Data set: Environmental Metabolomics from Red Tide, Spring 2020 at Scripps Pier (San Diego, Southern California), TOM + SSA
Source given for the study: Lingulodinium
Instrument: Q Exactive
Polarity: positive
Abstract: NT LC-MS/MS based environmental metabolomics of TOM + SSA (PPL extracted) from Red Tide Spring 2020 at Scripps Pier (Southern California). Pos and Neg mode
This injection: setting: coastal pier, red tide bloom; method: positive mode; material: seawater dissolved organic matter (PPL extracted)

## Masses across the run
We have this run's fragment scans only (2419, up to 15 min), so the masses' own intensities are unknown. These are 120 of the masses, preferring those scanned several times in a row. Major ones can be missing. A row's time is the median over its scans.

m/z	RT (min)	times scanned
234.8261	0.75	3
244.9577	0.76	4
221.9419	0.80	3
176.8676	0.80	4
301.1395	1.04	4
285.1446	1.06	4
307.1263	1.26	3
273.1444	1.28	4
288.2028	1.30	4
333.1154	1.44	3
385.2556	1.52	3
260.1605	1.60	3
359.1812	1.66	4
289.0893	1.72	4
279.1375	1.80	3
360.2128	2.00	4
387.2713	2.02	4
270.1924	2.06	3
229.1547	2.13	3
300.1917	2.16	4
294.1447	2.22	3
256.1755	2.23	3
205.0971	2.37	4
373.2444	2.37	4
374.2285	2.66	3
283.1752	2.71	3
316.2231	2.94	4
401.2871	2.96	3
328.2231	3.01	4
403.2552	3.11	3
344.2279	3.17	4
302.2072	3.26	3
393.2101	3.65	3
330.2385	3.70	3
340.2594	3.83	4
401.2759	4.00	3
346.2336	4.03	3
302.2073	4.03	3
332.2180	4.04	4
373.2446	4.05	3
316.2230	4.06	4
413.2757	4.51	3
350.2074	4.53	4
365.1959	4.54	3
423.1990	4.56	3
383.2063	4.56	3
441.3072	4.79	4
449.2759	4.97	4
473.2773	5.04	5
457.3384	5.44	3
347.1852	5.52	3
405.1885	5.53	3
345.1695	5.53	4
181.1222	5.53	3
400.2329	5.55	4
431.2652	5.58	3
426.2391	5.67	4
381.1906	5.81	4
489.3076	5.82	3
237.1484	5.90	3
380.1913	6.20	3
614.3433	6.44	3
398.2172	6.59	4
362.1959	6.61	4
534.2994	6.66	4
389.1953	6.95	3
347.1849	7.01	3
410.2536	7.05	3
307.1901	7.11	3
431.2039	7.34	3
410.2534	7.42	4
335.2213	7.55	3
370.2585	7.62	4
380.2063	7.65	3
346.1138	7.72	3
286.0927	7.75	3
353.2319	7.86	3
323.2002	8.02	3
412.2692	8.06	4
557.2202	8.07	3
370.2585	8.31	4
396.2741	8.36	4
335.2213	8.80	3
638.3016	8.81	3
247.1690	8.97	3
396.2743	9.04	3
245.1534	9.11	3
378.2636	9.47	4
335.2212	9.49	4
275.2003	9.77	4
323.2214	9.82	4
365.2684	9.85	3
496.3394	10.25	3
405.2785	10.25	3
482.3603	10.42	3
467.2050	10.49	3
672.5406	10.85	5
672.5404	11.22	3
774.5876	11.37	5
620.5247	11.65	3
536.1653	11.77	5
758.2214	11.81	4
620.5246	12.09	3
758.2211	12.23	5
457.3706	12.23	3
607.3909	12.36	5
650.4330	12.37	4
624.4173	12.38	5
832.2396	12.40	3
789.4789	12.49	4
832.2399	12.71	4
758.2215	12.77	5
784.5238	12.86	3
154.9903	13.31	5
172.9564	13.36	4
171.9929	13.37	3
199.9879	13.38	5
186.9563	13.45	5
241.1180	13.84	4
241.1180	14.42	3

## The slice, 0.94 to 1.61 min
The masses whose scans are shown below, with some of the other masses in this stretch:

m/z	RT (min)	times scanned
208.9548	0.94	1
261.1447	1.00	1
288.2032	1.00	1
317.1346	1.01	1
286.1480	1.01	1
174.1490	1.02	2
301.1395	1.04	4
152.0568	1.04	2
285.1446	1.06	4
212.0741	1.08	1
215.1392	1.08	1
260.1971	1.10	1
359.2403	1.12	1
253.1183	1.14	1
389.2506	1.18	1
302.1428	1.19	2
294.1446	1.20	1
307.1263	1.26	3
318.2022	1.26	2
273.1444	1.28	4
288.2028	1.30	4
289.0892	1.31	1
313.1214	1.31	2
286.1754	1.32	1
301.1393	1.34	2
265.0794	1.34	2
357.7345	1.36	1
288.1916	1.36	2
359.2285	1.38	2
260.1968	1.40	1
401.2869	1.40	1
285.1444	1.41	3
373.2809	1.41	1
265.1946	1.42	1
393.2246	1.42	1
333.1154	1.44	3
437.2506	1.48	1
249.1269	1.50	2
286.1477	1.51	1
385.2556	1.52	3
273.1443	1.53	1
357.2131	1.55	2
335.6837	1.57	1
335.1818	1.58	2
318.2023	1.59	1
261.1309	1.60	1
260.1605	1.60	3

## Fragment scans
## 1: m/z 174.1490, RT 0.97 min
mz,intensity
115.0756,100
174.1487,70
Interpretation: Likely formula C9H20NO2 ([M]+, ion C9H20NO2+).
Candidates for C9H20NO2 [M]+, with the chance of each: (4-methoxy-2-methyl-4-oxobutyl)-trimethylazanium, COC(=O)CC(C)C[N+](C)(C)C (0.35); Butyrylcholine, CCCC(=O)OCC[N+](C)(C)C (0.06); (5-methoxy-5-oxopentyl)trimethylazanium, COC(=O)CCCC[N+](C)(C)C (0.06); (2-methoxy-4-oxopentyl)-trimethylazanium, COC(CC(C)=O)C[N+](C)(C)C (0.05); trimethyl-[2-(2-methylpropanoyloxy)ethyl]azanium, CC(C)C(=O)OCC[N+](C)(C)C (0.03); not listed (0.45)
Assigned peaks: 115.0756 = C6H11O2+; 174.1487 = C9H20NO2+ precursor

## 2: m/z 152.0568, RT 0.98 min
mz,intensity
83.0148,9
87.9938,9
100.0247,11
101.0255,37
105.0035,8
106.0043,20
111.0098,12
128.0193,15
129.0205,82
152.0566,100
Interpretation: Composition C5H6N5O+; not identified further. Some main peaks are unassigned, so the spectrum may be mixed.

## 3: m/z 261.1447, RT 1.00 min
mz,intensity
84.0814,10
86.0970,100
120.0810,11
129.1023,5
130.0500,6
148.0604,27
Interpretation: Putatively Leu-Glu (C11H20N2O5, [M+H]+): CC(C)CC(N)C(=O)NC(CCC(=O)O)C(=O)O Could also be Isoleucylglutamate (CCC(C)C(N)C(=O)NC(CCC(=O)O)C(=O)O). Class: Carboxylic acids and derivatives.
Assigned peaks: 84.0814 = C5H10N+; 86.0970 = C5H12N+; 129.1023 = C6H13N2O+; 130.0500 = C5H8NO3+; 148.0604 = C5H10NO4+

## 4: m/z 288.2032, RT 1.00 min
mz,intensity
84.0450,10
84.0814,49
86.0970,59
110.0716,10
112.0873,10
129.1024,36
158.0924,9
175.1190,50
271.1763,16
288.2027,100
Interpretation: Likely formula C12H25N5O3 ([M+H]+, ion C12H26N5O3+). Likely class: Carboxylic acids and derivatives.
Candidates for C12H25N5O3 [M+H]+, with the chance of each: LR dipeptide, CC(C)CC(N)C(=O)NC(CCCN=C(N)N)C(=O)O (0.24); isoleucylarginine, CCC(C)C(N)C(=O)NC(CCCN=C(N)N)C(=O)O (0.13); not listed (0.63)
Assigned peaks: 84.0450 = C4H6NO+; 84.0814 = C5H10N+; 86.0970 = C5H12N+; 110.0716 = C5H8N3+; 112.0873 = C5H10N3+; 129.1024 = C6H13N2O+; 158.0924 = C6H12N3O2+; 175.1190 = C6H15N4O2+; 271.1763 = C12H23N4O3+; 288.2027 = C12H26N5O3+ precursor

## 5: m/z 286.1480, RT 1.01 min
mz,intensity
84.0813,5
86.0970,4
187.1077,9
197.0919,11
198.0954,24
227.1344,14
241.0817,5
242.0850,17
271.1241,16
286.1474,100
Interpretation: Composition C13H21N2O5+; not identified further. The selected precursor is its M+1 isotope peak.

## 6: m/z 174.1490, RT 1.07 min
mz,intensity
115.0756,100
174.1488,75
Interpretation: Composition C9H20NO2+; not identified further.
Candidates for C9H20NO2 [M]+, with the chance of each: [(2R)-2-hydroxy-4-oxohexyl]-trimethylazanium, CCC(=O)CC(O)C[N+](C)(C)C (0.17); Butyrylcholine, CCCC(=O)OCC[N+](C)(C)C (0.05); not listed (0.78)
Assigned peaks: 115.0756 = C6H11O2+; 174.1488 = C9H20NO2+ precursor

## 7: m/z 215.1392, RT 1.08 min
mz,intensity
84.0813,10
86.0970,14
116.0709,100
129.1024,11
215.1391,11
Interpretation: Likely formula C10H18N2O3 ([M+H]+, ion C10H19N2O3+).
Assigned peaks: 84.0813 = C5H10N+; 86.0970 = C5H12N+; 116.0709 = C5H10NO2+; 129.1024 = C6H13N2O+; 215.1391 = C10H19N2O3+ precursor

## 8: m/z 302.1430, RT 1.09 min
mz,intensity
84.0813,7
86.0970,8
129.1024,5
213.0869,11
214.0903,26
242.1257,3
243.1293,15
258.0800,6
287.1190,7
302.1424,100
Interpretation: Best ion formula, uncertain: C13H21N2O6+. The selected precursor is its M+1 isotope peak.

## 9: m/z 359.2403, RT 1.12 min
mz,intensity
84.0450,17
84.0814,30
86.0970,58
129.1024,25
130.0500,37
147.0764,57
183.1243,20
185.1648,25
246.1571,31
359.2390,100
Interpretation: Likely formula C15H30N6O4 ([M+H]+, ion C15H31N6O4+).
Assigned peaks: 84.0450 = C4H6NO+; 84.0814 = C5H10N+; 86.0970 = C5H12N+; 129.1024 = C6H13N2O+; 130.0500 = C5H8NO3+; 147.0764 = C5H11N2O3+; 183.1243 = C8H15N4O+; 185.1648 = C10H21N2O+; 246.1571 = C9H20N5O3+; 359.2390 = C15H31N6O4+ precursor

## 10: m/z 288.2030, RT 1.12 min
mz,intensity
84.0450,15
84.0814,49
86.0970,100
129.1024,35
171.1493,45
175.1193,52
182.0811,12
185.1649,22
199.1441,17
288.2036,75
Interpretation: Likely formula C12H25N5O3 ([M+H]+, ion C12H26N5O3+). Likely class: Carboxylic acids and derivatives.
Candidates for C12H25N5O3 [M+H]+, with the chance of each: LR dipeptide, CC(C)CC(N)C(=O)NC(CCCN=C(N)N)C(=O)O (0.24); isoleucylarginine, CCC(C)C(N)C(=O)NC(CCCN=C(N)N)C(=O)O (0.13); not listed (0.63)
Assigned peaks: 84.0450 = C4H6NO+; 84.0814 = C5H10N+; 86.0970 = C5H12N+; 129.1024 = C6H13N2O+; 171.1493 = C9H19N2O+; 175.1193 = C6H15N4O2+; 185.1649 = C10H21N2O+; 199.1441 = C10H19N2O2+; 288.2036 = C12H26N5O3+ precursor

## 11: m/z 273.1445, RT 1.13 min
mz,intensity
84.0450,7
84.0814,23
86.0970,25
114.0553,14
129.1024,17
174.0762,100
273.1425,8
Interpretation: Likely formula C12H20N2O5 ([M+H]+, ion C12H21N2O5+).
Assigned peaks: 84.0450 = C4H6NO+; 84.0814 = C5H10N+; 86.0970 = C5H12N+; 114.0553 = C5H8NO2+; 129.1024 = C6H13N2O+; 174.0762 = C7H12NO4+; 273.1425 = C12H21N2O5+ precursor

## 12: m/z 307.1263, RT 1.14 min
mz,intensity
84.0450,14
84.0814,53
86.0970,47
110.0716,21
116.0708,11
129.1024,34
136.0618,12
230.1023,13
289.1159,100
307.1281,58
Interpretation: Likely formula C13H20N2O5 ([M+Na]+, ion C13H20N2NaO5+). A better scan would help confirm this.
Candidates for C13H20N2O5 [M+Na]+, with the chance of each: Palythene, CC=CNC1=C(OC)C(=NCC(=O)O)CC(O)(CO)C1 (0.14); COC1=C(NCC(=O)O)CCCCCC1=NCC(=O)O (0.04); not listed (0.82)
Assigned peaks: 84.0450 = C4H6NO+; 84.0814 = C5H10N+; 86.0970 = C5H12N+; 116.0708 = C5H10NO2+; 129.1024 = C6H13N2O+; 230.1023 = C10H16NO5+; 289.1159 = C13H18N2NaO4+; 307.1281 = C13H20N2NaO5+ precursor

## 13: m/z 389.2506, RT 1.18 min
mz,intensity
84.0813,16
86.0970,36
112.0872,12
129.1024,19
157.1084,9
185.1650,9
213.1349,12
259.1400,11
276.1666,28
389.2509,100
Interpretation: Best ion formula, uncertain: C16H33N6O5+.
Candidates for C16H32N6O5 [M+H]+, with the chance of each: Ile-Arg-Thr, CCC(C)C(N)C(=O)NC(CCCN=C(N)N)C(=O)NC(C(=O)O)C(C)O (0.14); Ile-Thr-Arg, CCC(C)C(N)C(=O)NC(C(=O)NC(CCCN=C(N)N)C(=O)O)C(C)O (0.10); Thr-Arg-Ile, CCC(C)C(NC(=O)C(CCCN=C(N)N)NC(=O)C(N)C(C)O)C(=O)O (0.07); Leu-Arg-Thr, CC(C)CC(N)C(=O)NC(CCCN=C(N)N)C(=O)NC(C(=O)O)C(C)O (0.05); leucylthreonylarginine, CC(C)CC(N)C(=O)NC(C(=O)NC(CCCN=C(N)N)C(=O)O)C(C)O (0.05); not listed (0.59)
Assigned peaks: 84.0813 = C5H10N+; 86.0970 = C5H12N+; 112.0872 = C5H10N3+; 129.1024 = C6H13N2O+; 157.1084 = C6H13N4O+; 185.1650 = C10H21N2O+; 213.1349 = C9H17N4O2+; 259.1400 = C10H19N4O4+; 276.1666 = C10H22N5O4+; 389.2509 = C16H33N6O5+ precursor

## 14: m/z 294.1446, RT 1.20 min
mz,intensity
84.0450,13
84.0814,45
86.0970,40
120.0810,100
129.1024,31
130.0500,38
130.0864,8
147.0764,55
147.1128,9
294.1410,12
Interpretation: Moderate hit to Phe-Gln, NC(=O)CCC(NC(=O)C(N)Cc1ccccc1)C(=O)O; C14H19N3O4 as [M+H]+. The formula is firmer than the structure.
Assigned peaks: 84.0450 = C4H6NO+; 84.0814 = C5H10N+; 86.0970 = C5H12N+; 120.0810 = C8H10N+; 129.1024 = C6H13N2O+; 130.0500 = C5H8NO3+; 130.0864 = C6H12NO2+; 147.0764 = C5H11N2O3+; 147.1128 = C6H15N2O2+

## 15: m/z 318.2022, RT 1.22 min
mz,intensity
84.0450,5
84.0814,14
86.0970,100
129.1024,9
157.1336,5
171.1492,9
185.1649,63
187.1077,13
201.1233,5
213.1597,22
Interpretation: Likely formula C14H27N3O5 ([M+H]+, ion C14H28N3O5+).
Assigned peaks: 84.0450 = C4H6NO+; 84.0814 = C5H10N+; 86.0970 = C5H12N+; 129.1024 = C6H13N2O+; 157.1336 = C8H17N2O+; 171.1492 = C9H19N2O+; 185.1649 = C10H21N2O+; 187.1077 = C8H15N2O3+; 201.1233 = C9H17N2O3+; 213.1597 = C11H21N2O2+

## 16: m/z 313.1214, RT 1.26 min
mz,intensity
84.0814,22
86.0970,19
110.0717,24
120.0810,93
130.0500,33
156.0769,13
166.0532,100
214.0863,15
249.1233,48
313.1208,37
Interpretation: [M+H]+ of C14H20N2O4S; a weak lead is CS(=O)CCC(NC(=O)C(N)Cc1ccccc1)C(=O)O or something close to it. Likely class: Carboxylic acids and derivatives.
Assigned peaks: 84.0814 = C5H10N+; 86.0970 = C5H12N+; 120.0810 = C8H10N+; 130.0500 = C5H8NO3+; 166.0532 = C5H12NO3S+; 214.0863 = C13H12NO2+; 249.1233 = C13H17N2O3+; 313.1208 = C14H21N2O4S+ precursor

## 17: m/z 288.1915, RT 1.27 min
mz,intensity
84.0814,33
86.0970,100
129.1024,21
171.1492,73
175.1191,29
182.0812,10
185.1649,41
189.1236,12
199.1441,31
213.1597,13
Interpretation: Likely formula C13H25N3O4 ([M+H]+, ion C13H26N3O4+). Likely class: Polypeptides.
Assigned peaks: 84.0814 = C5H10N+; 86.0970 = C5H12N+; 129.1024 = C6H13N2O+; 171.1492 = C9H19N2O+; 185.1649 = C10H21N2O+; 189.1236 = C8H17N2O3+; 199.1441 = C10H19N2O2+; 213.1597 = C11H21N2O2+

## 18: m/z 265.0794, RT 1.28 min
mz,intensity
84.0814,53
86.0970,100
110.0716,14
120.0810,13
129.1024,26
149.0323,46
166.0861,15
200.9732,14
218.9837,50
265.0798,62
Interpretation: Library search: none. No formula scored well. Fragments with one fitting formula: 129.1024 C6H13N2O+, 110.0716 C5H8N3+, 86.0970 C5H12N+, 84.0814 C5H10N+. Often a marker: 86.0970 (leucine or isoleucine immonium), 84.0814 (lysine or pipecolate immonium); isomers are possible.

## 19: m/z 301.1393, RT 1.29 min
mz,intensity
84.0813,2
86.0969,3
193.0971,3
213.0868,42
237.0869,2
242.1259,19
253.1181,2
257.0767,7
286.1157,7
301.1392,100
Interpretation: Likely formula C13H20N2O6 ([M+H]+, ion C13H21N2O6+). Likely class: Carboxylic acids and derivatives.
Candidates for C13H20N2O6 [M+H]+, with the chance of each: COC1=C(NC=CCO)CC(O)(CO)CC1=NCC(=O)O (in silico) (0.08); CC=CNC1=C(OC)C(=NCC(=O)O)C(O)C(O)(CO)C1 (in silico) (0.03); not listed (0.89)
Assigned peaks: 84.0813 = C5H10N+; 86.0969 = C5H12N+; 193.0971 = C10H13N2O2+; 213.0868 = C9H13N2O4+; 237.0869 = C11H13N2O4+; 242.1259 = C11H18N2O4+•; 253.1181 = C12H17N2O4+; 257.0767 = C10H13N2O6+; 286.1157 = C12H18N2O6+•; 301.1392 = C13H21N2O6+ precursor

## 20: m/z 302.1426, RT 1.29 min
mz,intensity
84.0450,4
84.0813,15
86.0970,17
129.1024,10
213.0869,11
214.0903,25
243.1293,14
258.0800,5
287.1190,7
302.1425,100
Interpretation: Likely formula C13H20N2O6 ([M+H]+, ion C13H21N2O6+). Likely class: Carboxylic acids and derivatives. The selected precursor is its M+1 isotope peak.

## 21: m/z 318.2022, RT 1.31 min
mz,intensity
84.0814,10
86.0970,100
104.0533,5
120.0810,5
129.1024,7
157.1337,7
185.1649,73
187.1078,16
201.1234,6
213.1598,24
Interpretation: [M+H]+ of C14H27N3O5; a weak lead is Ile-Ser-Val, CCC(C)C(N)C(=O)NC(CO)C(=O)NC(C(=O)O)C(C)C or something close to it. Likely class: Polypeptides.
Assigned peaks: 84.0814 = C5H10N+; 86.0970 = C5H12N+; 120.0810 = C8H10N+; 129.1024 = C6H13N2O+; 157.1337 = C8H17N2O+; 185.1649 = C10H21N2O+; 187.1078 = C8H15N2O3+; 201.1234 = C9H17N2O3+; 213.1598 = C11H21N2O2+

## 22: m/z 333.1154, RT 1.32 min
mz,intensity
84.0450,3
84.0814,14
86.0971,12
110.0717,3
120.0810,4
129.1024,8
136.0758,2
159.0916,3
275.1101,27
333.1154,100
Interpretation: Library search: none. No formula scored well. Fragments with one fitting formula: 136.0758 C8H10NO+, 129.1024 C6H13N2O+, 120.0810 C8H10N+, 110.0717 C5H8N3+, 86.0971 C5H12N+, 84.0814 C5H10N+, 84.0450 C4H6NO+. Often a marker: 120.0810 (phenylalanine immonium), 86.0971 (leucine or isoleucine immonium), 84.0814 (lysine or pipecolate immonium); isomers are possible.

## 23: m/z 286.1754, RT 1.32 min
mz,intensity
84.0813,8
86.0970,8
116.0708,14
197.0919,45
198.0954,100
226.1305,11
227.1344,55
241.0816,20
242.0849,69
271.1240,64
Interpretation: Best ion formula, uncertain: C13H24N3O4+. A better scan would help confirm this.

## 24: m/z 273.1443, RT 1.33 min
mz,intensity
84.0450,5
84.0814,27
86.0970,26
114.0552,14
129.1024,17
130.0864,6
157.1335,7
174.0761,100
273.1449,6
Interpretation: Likely formula C12H20N2O5 ([M+H]+, ion C12H21N2O5+). Likely class: Carboxylic acids and derivatives.
Assigned peaks: 84.0450 = C4H6NO+; 84.0814 = C5H10N+; 86.0970 = C5H12N+; 114.0552 = C5H8NO2+; 129.1024 = C6H13N2O+; 130.0864 = C6H12NO2+; 157.1335 = C8H17N2O+; 174.0761 = C7H12NO4+; 273.1449 = C12H21N2O5+ precursor

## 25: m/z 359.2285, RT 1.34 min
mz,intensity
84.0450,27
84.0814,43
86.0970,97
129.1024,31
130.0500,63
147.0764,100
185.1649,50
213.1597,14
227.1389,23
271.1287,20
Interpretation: Likely formula C16H30N4O5 ([M+H]+, ion C16H31N4O5+). Likely class: Polypeptides.
Assigned peaks: 84.0450 = C4H6NO+; 84.0814 = C5H10N+; 86.0970 = C5H12N+; 129.1024 = C6H13N2O+; 130.0500 = C5H8NO3+; 147.0764 = C5H11N2O3+; 185.1649 = C10H21N2O+; 213.1597 = C11H21N2O2+; 227.1389 = C11H19N2O3+; 271.1287 = C12H19N2O5+

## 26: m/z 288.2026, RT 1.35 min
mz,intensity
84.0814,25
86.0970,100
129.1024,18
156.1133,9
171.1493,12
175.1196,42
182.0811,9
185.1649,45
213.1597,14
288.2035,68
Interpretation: Composition C12H26N5O3+; not identified further. Likely class: Carboxylic acids and derivatives.
Assigned peaks: 84.0814 = C5H10N+; 86.0970 = C5H12N+; 129.1024 = C6H13N2O+; 156.1133 = C7H14N3O+; 171.1493 = C9H19N2O+; 175.1196 = C6H15N4O2+; 185.1649 = C10H21N2O+; 213.1597 = C11H21N2O2+; 288.2035 = C12H26N5O3+ precursor

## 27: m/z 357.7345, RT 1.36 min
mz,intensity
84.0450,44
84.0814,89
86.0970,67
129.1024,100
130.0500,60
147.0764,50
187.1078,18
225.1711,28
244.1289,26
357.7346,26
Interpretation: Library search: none. No formula scored well. Fragments with one fitting formula: 147.0764 C5H11N2O3+, 130.0500 C5H8NO3+, 129.1024 C6H13N2O+, 86.0970 C5H12N+, 84.0814 C5H10N+, 84.0450 C4H6NO+. Often a marker: 86.0970 (leucine or isoleucine immonium), 84.0814 (lysine or pipecolate immonium), 84.0450 (glutamate or glutamine fragment); isomers are possible.

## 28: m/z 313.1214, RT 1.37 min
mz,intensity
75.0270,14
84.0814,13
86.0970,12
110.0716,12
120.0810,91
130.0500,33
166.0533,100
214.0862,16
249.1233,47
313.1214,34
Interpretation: [M+H]+ of C14H20N2O4S; a weak lead is CS(=O)CCC(NC(=O)C(N)Cc1ccccc1)C(=O)O or something close to it. Likely class: Carboxylic acids and derivatives.
Assigned peaks: 75.0270 = C3H7S+; 84.0814 = C5H10N+; 86.0970 = C5H12N+; 120.0810 = C8H10N+; 130.0500 = C5H8NO3+; 166.0533 = C5H12NO3S+; 214.0862 = C13H12NO2+; 249.1233 = C13H17N2O3+; 313.1214 = C14H21N2O4S+ precursor

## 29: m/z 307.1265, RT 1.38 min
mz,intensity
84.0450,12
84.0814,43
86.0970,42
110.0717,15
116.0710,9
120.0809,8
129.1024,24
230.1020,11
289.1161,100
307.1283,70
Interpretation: Tentatively Palythene, CC=CNC1=C(OC)C(=NCC(=O)O)CC(O)(CO)C1 (C13H20N2O5, [M+Na]+). Another ion of the same compound would help confirm this.
Assigned peaks: 84.0450 = C4H6NO+; 84.0814 = C5H10N+; 86.0970 = C5H12N+; 116.0710 = C5H10NO2+; 120.0809 = C8H10N+; 129.1024 = C6H13N2O+; 230.1020 = C10H16NO5+; 289.1161 = C13H18N2NaO4+; 307.1283 = C13H20N2NaO5+ precursor

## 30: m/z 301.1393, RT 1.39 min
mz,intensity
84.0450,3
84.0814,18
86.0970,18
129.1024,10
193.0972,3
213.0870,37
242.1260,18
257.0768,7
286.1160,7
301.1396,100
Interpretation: Likely formula C13H20N2O6 ([M+H]+, ion C13H21N2O6+).
Assigned peaks: 84.0450 = C4H6NO+; 84.0814 = C5H10N+; 86.0970 = C5H12N+; 129.1024 = C6H13N2O+; 193.0972 = C10H13N2O2+; 213.0870 = C9H13N2O4+; 242.1260 = C11H18N2O4+•; 257.0768 = C10H13N2O6+; 286.1160 = C12H18N2O6+•; 301.1396 = C13H21N2O6+ precursor

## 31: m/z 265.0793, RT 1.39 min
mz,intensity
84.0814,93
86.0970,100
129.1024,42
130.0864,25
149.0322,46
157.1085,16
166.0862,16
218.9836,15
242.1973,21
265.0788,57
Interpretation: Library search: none. No formula scored well. Fragments with one fitting formula: 157.1085 C6H13N4O+, 130.0864 C6H12NO2+, 129.1024 C6H13N2O+, 86.0970 C5H12N+, 84.0814 C5H10N+. Often a marker: 86.0970 (leucine or isoleucine immonium), 84.0814 (lysine or pipecolate immonium); isomers are possible.

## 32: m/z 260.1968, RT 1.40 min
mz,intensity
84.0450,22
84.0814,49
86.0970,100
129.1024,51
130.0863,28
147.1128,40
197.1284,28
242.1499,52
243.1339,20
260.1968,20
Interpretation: Likely formula C12H25N3O3 ([M+H]+, ion C12H26N3O3+). Likely class: Carboxylic acids and derivatives.
Candidates for C12H25N3O3 [M+H]+, with the chance of each: leucyllysine, CC(C)CC(N)C(=O)NC(CCCCN)C(=O)O (0.13); isoleucyl-lysine, CCC(C)C(N)C(=O)NC(CCCCN)C(=O)O (0.04); not listed (0.83)
Assigned peaks: 84.0450 = C4H6NO+; 84.0814 = C5H10N+; 86.0970 = C5H12N+; 129.1024 = C6H13N2O+; 130.0863 = C6H12NO2+; 147.1128 = C6H15N2O2+; 197.1284 = C10H17N2O2+; 260.1968 = C12H26N3O3+ precursor

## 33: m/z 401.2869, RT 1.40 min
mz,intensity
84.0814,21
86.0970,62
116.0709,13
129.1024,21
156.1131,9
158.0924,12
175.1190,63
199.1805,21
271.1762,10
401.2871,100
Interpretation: Level 3: C18H36N6O4 | [M+H]+ | leucylisoleucylarginine or isomer | CCC(C)C(NC(=O)C(N)CC(C)C)C(=O)NC(CCCN=C(N)N)C(=O)O Could also be leucylleucylarginine (CC(C)CC(N)C(=O)NC(CC(C)C)C(=O)NC(CCCN=C(N)N)C(=O)O).
Assigned peaks: 84.0814 = C5H10N+; 86.0970 = C5H12N+; 116.0709 = C5H10NO2+; 129.1024 = C6H13N2O+; 156.1131 = C7H14N3O+; 158.0924 = C6H12N3O2+; 175.1190 = C6H15N4O2+; 199.1805 = C11H23N2O+; 271.1762 = C12H23N4O3+; 401.2871 = C18H37N6O4+ precursor

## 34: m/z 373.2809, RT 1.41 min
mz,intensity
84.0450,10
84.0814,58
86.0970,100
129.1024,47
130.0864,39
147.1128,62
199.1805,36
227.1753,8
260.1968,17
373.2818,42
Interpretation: isoleucylisoleucyllysine, C18H36N4O4, [M+H]+, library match (level 2). SMILES C(C)(CC)C(N)C(=O)NC(C(=O)NC(CCCCN)C(=O)O)C(C)CC No standard was run, so an isomer is possible.
Assigned peaks: 84.0450 = C4H6NO+; 84.0814 = C5H10N+; 86.0970 = C5H12N+; 129.1024 = C6H13N2O+; 130.0864 = C6H12NO2+; 147.1128 = C6H15N2O2+; 199.1805 = C11H23N2O+; 227.1753 = C12H23N2O2+; 260.1968 = C12H26N3O3+; 373.2818 = C18H37N4O4+ precursor

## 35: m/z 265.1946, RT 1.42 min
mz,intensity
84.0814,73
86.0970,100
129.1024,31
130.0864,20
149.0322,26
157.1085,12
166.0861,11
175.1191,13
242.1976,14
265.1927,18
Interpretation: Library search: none. Ranked ion formulas (unconfirmed): C12H29N2O2S+, score 0.17. Fragments with one fitting formula: 86.0970 C5H12N+. Often a marker: 86.0970 (leucine or isoleucine immonium); isomers are possible.

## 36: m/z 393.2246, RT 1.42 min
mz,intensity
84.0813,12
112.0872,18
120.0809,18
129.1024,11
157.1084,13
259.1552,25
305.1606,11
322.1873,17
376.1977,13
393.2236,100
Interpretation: [M+H]+ of C18H28N6O4; a weak lead is CC(NC(=O)C(Cc1ccccc1)NC(=O)C(N)CCCN=C(N)N)C(=O)O or something close to it.
Candidates for C18H28N6O4 [M+H]+, with the chance of each: CC(NC(=O)C(Cc1ccccc1)NC(=O)C(N)CCCN=C(N)N)C(=O)O (0.22); not listed (0.78)
Assigned peaks: 84.0813 = C5H10N+; 112.0872 = C5H10N3+; 120.0809 = C8H10N+; 129.1024 = C6H13N2O+; 157.1084 = C6H13N4O+; 259.1552 = C14H19N4O+; 305.1606 = C15H21N4O3+; 322.1873 = C15H24N5O3+; 376.1977 = C18H26N5O4+; 393.2236 = C18H29N6O4+ precursor

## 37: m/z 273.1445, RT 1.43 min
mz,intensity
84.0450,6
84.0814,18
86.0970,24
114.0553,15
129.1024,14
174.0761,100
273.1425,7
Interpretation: Likely formula C12H20N2O5 ([M+H]+, ion C12H21N2O5+). Likely class: Carboxylic acids and derivatives.
Assigned peaks: 84.0450 = C4H6NO+; 84.0814 = C5H10N+; 86.0970 = C5H12N+; 114.0553 = C5H8NO2+; 129.1024 = C6H13N2O+; 174.0761 = C7H12NO4+; 273.1425 = C12H21N2O5+ precursor

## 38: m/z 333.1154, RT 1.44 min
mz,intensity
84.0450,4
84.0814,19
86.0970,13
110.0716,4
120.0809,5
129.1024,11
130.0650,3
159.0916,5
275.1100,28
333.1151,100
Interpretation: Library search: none. No formula scored well. Fragments with one fitting formula: 130.0650 C9H8N+, 129.1024 C6H13N2O+, 120.0809 C8H10N+, 110.0716 C5H8N3+, 86.0970 C5H12N+, 84.0814 C5H10N+, 84.0450 C4H6NO+. Often a marker: 120.0809 (phenylalanine immonium), 86.0970 (leucine or isoleucine immonium), 84.0814 (lysine or pipecolate immonium); isomers are possible.

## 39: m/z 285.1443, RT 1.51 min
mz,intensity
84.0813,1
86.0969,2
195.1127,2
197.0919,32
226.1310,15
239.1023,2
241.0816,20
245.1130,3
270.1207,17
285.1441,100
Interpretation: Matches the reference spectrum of Palythene. Formula C13H20N2O5, ion [M+H]+, structure CC=CNC1=C(OC)C(=NCC(=O)O)CC(O)(CO)C1. Could also be CCC=NC1=C(OC)C(=NCC(=O)O)CC(O)(CO)C1.
Assigned peaks: 195.1127 = C10H15N2O2+; 197.0919 = C9H13N2O3+; 226.1310 = C11H18N2O3+•; 239.1023 = C11H15N2O4+; 241.0816 = C10H13N2O5+; 270.1207 = C12H18N2O5+•; 285.1441 = C13H21N2O5+ precursor

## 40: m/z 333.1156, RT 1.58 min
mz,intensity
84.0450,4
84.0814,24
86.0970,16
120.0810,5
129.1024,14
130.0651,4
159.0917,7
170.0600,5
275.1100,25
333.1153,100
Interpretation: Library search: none. No formula scored well. Fragments with one fitting formula: 130.0651 C9H8N+, 129.1024 C6H13N2O+, 120.0810 C8H10N+, 86.0970 C5H12N+, 84.0814 C5H10N+, 84.0450 C4H6NO+. Often a marker: 130.0651 (indole methylene), 120.0810 (phenylalanine immonium), 86.0970 (leucine or isoleucine immonium); isomers are possible.

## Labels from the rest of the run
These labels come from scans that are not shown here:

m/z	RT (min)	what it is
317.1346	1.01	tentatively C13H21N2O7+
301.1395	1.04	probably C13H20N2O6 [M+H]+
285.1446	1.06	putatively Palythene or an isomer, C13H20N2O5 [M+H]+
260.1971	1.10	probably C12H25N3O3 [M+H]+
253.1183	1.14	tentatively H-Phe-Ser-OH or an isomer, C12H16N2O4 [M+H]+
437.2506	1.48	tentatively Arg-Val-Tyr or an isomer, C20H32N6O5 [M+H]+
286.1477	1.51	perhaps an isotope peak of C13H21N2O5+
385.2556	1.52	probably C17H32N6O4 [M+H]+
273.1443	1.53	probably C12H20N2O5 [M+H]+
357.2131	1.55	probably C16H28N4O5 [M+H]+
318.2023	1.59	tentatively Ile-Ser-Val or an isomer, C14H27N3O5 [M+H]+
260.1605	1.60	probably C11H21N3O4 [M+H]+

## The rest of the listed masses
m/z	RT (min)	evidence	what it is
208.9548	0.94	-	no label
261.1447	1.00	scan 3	putatively Leu-Glu or an isomer, C11H20N2O5 [M+H]+
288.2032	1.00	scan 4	probably C12H25N5O3 [M+H]+
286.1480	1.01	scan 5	perhaps an isotope peak of C13H21N2O5+
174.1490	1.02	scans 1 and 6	probably C9H20NO2 [M]+
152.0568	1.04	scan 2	probably C5H6N5O+ (the spectrum may be mixed)
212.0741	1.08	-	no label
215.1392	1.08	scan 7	probably C10H18N2O3 [M+H]+
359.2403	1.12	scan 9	probably C15H30N6O4 [M+H]+
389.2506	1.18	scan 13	tentatively C16H33N6O5+
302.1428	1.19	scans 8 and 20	perhaps an isotope peak of C13H21N2O6+
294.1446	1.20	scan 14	tentatively Phe-Gln or an isomer, C14H19N3O4 [M+H]+
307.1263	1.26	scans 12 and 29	tentatively Palythene, C13H20N2O5 [M+Na]+
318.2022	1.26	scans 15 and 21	tentatively Ile-Ser-Val or an isomer, C14H27N3O5 [M+H]+
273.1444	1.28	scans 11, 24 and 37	probably C12H20N2O5 [M+H]+
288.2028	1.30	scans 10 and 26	probably C12H25N5O3 [M+H]+
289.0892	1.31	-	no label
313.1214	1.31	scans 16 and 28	tentatively CS(=O)CCC(NC(=O)C(N)Cc1ccccc1)C(=O)O or an isomer, C14H20N2O4S [M+H]+
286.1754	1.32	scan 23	tentatively C13H24N3O4+
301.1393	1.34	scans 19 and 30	probably C13H20N2O6 [M+H]+
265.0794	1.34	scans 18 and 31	no label
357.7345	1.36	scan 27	no label
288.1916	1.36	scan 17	probably C13H25N3O4 [M+H]+
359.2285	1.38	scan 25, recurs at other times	probably C16H30N4O5 [M+H]+ (perhaps background, or a peak's tail)
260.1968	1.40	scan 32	probably C12H25N3O3 [M+H]+
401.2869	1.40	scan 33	tentatively leucylisoleucylarginine or an isomer, C18H36N6O4 [M+H]+
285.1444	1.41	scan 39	putatively Palythene or an isomer, C13H20N2O5 [M+H]+
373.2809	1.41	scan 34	putatively isoleucylisoleucyllysine or an isomer, C18H36N4O4 [M+H]+
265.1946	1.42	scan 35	no label
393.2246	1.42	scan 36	tentatively CC(NC(=O)C(Cc1ccccc1)NC(=O)C(N)CCCN=C(N)N)C(=O)O or an isomer, C18H28N6O4 [M+H]+
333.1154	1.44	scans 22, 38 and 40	no label
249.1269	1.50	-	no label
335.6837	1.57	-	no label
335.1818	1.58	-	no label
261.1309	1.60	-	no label